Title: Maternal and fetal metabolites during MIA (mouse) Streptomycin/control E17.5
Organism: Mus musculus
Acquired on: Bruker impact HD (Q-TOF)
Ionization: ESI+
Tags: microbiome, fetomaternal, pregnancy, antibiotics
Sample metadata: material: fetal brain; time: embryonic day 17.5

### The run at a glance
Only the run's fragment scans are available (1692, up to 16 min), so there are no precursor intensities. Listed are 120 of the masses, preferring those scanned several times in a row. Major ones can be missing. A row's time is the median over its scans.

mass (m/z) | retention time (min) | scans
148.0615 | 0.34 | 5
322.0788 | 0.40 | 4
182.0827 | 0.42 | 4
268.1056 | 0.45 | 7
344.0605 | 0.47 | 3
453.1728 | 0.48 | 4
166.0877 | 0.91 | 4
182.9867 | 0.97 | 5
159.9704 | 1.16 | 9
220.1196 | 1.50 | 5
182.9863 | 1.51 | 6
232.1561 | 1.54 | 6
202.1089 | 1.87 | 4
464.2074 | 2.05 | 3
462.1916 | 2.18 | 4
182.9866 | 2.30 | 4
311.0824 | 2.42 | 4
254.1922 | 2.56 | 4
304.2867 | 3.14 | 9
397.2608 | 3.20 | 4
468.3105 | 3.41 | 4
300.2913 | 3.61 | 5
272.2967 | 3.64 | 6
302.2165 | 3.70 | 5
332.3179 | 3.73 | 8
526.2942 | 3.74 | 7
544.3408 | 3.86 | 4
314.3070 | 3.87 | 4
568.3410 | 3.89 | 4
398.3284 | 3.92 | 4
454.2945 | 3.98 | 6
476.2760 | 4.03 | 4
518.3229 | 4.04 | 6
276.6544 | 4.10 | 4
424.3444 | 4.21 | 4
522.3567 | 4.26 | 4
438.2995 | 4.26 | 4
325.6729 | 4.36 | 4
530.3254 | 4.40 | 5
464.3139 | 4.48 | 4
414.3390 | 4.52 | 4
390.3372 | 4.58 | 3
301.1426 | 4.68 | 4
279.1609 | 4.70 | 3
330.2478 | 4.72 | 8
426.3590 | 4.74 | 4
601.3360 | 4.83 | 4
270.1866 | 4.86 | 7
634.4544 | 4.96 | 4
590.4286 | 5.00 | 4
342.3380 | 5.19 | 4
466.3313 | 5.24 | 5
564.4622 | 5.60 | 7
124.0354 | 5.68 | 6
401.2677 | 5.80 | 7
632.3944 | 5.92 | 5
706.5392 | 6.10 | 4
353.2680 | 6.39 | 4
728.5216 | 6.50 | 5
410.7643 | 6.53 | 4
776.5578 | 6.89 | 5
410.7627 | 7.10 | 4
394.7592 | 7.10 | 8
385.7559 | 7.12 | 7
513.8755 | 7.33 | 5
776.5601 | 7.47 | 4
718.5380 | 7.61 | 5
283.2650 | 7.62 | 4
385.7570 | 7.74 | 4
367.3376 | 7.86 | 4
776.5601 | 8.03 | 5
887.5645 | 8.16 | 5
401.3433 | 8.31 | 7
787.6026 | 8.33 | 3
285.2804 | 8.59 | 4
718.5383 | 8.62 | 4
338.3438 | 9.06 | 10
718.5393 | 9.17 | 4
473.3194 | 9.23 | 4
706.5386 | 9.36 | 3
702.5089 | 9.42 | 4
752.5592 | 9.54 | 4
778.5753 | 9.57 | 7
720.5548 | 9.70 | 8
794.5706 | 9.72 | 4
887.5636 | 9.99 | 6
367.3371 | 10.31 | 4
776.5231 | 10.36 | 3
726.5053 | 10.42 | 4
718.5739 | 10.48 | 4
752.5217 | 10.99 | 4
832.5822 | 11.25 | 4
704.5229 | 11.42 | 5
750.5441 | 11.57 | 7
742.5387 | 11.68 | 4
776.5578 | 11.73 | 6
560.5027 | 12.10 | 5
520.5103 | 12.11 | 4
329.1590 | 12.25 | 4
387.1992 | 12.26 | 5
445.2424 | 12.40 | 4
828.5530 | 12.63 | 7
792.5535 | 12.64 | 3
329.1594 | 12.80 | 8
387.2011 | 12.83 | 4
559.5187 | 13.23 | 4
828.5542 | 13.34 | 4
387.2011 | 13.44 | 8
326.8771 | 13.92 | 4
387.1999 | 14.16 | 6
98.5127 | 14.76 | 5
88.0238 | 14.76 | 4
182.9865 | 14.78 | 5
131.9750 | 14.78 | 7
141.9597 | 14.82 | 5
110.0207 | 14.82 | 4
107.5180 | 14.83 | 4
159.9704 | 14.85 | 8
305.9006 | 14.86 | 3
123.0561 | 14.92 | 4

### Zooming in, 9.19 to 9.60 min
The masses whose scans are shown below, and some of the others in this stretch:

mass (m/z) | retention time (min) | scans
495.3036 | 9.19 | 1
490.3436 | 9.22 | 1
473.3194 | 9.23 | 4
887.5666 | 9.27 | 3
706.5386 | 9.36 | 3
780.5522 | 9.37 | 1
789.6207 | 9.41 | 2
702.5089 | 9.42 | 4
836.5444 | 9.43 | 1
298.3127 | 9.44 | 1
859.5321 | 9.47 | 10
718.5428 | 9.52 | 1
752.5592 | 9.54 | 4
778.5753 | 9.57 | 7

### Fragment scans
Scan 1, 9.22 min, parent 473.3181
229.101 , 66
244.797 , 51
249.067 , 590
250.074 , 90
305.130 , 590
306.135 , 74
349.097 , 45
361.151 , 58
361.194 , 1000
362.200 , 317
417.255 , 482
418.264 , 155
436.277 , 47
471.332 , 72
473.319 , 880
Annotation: Ion C29H46O3P+, likely [M+H]+ of C29H45O3P; structure open. (p = 0.92).
Structure candidates for C29H45O3P [M+H]+, most likely first: CC(C)(C)c1ccc(OP(C)(=O)Oc2ccc(C(C)(C)C)cc2C(C)(C)C)c(C(C)(C)C)c1 (0.25); bis(2,4-ditert-butylphenyl) methyl phosphite, COP(Oc1ccc(C(C)(C)C)cc1C(C)(C)C)Oc1ccc(C(C)(C)C)cc1C(C)(C)C (0.14); Cc1cc(C(C)(C)C)c(OP(O)Oc2ccc(C(C)(C)C)cc2C(C)(C)C)c(C(C)(C)C)c1 (0.11); something else (0.50)
Fragment ions: 249.067 C13H14O3P+; 305.130 C17H22O3P+; 361.194 C21H30O3P+; 417.255 C25H38O3P+; 473.319 precursor

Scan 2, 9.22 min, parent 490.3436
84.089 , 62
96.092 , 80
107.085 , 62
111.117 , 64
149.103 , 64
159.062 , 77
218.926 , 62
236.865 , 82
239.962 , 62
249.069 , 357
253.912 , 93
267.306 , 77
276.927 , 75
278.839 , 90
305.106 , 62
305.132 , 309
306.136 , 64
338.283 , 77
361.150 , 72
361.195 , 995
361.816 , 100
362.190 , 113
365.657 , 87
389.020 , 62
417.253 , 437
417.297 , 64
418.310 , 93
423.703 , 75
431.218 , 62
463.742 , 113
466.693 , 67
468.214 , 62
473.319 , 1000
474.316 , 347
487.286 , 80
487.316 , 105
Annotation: Elutes with scan 1, and the two masses fit one molecule, C29H45O3P, as [M+H]+ there and [M+NH4]+ here. From this scan alone: Ion formula probably C31H44N3O2+. (p = 0.84).
Fragment ions: 107.085 C8H11+; 111.117 C8H15+; 305.132 C19H17N2O2+; 361.195 C23H25N2O2+; 362.190 C22H24N3O2+; 417.253 C27H33N2O2+; 418.310 C29H40NO+; 473.319 C31H41N2O2+; 474.316 C30H40N3O2+

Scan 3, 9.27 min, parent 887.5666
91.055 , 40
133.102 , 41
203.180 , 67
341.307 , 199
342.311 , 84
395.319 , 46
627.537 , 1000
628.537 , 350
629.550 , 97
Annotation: Ion C47H84O13P+, likely [M+H]+ of C47H83O13P; structure open. (p = 0.96). Class: Glycerophospholipids.
Fragment ions: 91.055 C7H7+; 133.102 C10H13+; 203.180 C15H23+; 341.307 C21H41O3+; 395.319 C24H43O4+; 627.537 C41H71O4+

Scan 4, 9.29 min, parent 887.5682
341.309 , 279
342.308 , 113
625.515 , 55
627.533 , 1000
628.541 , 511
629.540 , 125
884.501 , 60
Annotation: Ion C47H84O13P+, likely [M+H]+ of C47H83O13P; structure open. (p = 0.96). Class: Glycerophospholipids.
Fragment ions: 341.309 C21H41O3+

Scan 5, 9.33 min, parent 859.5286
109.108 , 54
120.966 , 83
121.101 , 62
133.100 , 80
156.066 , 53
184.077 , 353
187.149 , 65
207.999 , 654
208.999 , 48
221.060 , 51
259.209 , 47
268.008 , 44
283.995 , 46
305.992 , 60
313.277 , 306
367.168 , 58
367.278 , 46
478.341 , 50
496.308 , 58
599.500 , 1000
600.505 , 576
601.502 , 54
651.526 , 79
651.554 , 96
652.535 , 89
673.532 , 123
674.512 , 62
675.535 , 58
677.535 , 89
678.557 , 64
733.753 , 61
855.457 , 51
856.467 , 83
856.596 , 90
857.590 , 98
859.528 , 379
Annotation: Ion formula probably C45H80O13P+. This scan alone may not settle the call. (p = 0.73).
Fragment ions: 121.101 C9H13+; 133.100 C10H13+; 187.149 C14H19+; 208.999 C9H6O4P+; 259.209 C18H27O+; 313.277 C19H37O3+; 675.535 C38H76O7P+; 859.528 precursor

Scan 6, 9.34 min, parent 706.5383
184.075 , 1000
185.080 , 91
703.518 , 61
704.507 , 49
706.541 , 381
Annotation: PC 30:0, C38H76NO8P, [M+H]+; phosphatidylcholine by its class-specific fragments.

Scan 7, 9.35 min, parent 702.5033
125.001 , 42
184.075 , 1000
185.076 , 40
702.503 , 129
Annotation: Ion C38H73NO8P+, likely [M+H]+ of C38H72NO8P; structure open. (p = 1.00). Class: Glycerophospholipids.
Fragment ions: 125.001 C2H6O4P+; 702.503 precursor

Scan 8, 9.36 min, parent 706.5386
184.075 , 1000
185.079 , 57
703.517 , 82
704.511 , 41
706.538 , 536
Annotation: Level 3: PC 30:0 | C38H76NO8P | [M+H]+. Sum composition; the individual chains are not resolved.

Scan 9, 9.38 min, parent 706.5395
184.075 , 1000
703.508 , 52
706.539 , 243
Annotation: phosphatidylcholine; PC 30:0; C38H76NO8P; [M+H]+.

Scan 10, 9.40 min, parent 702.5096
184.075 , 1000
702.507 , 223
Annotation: Lipid: PC 30:2 (C38H72NO8P, [M+H]+).

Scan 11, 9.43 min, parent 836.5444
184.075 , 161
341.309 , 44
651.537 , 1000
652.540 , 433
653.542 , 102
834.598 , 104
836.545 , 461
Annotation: Lipid: PS 40:6 (C46H78NO10P, [M+H]+).

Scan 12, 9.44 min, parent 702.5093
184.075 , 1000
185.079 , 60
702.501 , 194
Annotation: Fragments are those of a phosphatidylcholine. Mass fits PC 30:2, C38H72NO8P, as [M+H]+.

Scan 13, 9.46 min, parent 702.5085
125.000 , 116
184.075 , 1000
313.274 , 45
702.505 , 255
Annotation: PC 30:2, C38H72NO8P, [M+H]+; phosphatidylcholine by its class-specific fragments.
Fragment ions: 125.000 C2H6O4P+; 313.274 C19H37O3+; 702.505 precursor

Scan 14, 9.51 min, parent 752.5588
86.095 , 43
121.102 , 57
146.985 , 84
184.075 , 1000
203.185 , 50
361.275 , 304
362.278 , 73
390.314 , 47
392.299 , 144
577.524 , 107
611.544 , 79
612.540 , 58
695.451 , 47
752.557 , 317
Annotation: Composition C43H79NO7P+; not identified further. (p = 0.98). Class: Glycerophospholipids.
Fragment ions: 86.095 C5H12N+; 121.102 C9H13+; 146.985 C4H4O4P+; 361.275 C23H37O3+; 577.524 C37H69O4+; 611.544 C41H71O3+; 612.540 C40H70NO3+; 752.557 precursor

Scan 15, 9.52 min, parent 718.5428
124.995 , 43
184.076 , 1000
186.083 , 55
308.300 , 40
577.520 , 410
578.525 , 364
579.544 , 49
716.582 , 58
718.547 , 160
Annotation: Composition C39H77NO8P+; not identified further. (p = 1.00). Class: Glycerophospholipids.
Fragment ions: 577.520 C37H69O4+; 578.525 C33H73NO4P+; 718.547 precursor

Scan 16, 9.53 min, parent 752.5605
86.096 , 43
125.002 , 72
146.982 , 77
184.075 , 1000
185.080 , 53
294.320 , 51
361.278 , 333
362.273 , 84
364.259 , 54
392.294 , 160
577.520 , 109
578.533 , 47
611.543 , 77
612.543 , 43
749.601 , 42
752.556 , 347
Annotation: Composition C43H79NO7P+; not identified further. (p = 0.98). Class: Glycerophospholipids.
Fragment ions: 86.096 C5H12N+; 125.002 C2H6O4P+; 294.320 C20H40N+; 362.273 C22H36NO3+; 364.259 C18H39NO4P+; 577.520 C37H69O4+; 611.543 C41H71O3+

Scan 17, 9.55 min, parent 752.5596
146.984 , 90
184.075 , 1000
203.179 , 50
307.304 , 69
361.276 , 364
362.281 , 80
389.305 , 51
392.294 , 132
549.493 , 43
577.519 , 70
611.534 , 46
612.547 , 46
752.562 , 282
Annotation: Composition C43H79NO7P+; not identified further. (p = 0.98). Class: Glycerophospholipids.
Fragment ions: 146.984 C4H4O4P+; 203.179 C15H23+; 361.276 C23H37O3+; 389.305 C25H41O3+; 549.493 C35H65O4+; 612.547 C37H75NO3P+; 752.562 precursor

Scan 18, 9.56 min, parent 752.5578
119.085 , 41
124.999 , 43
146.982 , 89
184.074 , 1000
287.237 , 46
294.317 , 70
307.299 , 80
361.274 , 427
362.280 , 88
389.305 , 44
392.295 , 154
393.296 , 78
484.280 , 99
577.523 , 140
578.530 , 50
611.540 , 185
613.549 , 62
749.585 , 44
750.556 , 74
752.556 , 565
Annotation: Composition C43H79NO7P+; not identified further. (p = 0.98). Class: Glycerophospholipids.
Fragment ions: 119.085 C9H11+; 124.999 C2H6O4P+; 287.237 C20H31O+; 294.317 C20H40N+; 307.299 C21H39O+; 361.274 C23H37O3+; 389.305 C25H41O3+; 484.280 C25H43NO6P+; 577.523 C37H69O4+; 611.540 C41H71O3+; 752.556 precursor

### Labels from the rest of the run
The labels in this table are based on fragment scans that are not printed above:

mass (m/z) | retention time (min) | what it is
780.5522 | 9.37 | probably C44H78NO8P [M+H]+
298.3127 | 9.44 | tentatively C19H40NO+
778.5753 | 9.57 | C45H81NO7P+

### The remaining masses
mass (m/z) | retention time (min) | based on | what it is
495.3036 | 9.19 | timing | probably [M+Na]+ of the molecule that gives 473.3194 (C29H45O3P)
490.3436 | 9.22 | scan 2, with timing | tentatively C31H44N3O2+, though it may just be [M+NH4]+ of the molecule that gives 473.3194 (C29H45O3P)
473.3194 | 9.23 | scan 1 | probably C29H45O3P [M+H]+
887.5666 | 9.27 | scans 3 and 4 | probably C47H83O13P [M+H]+
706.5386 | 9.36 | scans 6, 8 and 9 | PC 30:0, C38H76NO8P [M+H]+
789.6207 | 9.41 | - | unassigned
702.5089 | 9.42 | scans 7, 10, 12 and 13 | PC 30:2, C38H72NO8P [M+H]+
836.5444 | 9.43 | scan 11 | PS 40:6, C46H78NO10P [M+H]+
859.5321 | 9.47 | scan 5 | tentatively C45H80O13P+
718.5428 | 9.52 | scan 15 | C39H77NO8P+
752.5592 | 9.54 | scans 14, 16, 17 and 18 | C43H79NO7P+

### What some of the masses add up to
- At 9.23 min, 2 masses probably come from one molecule, C29H45O3P: 473.3194 [M+H]+ and 495.3036 [M+Na]+.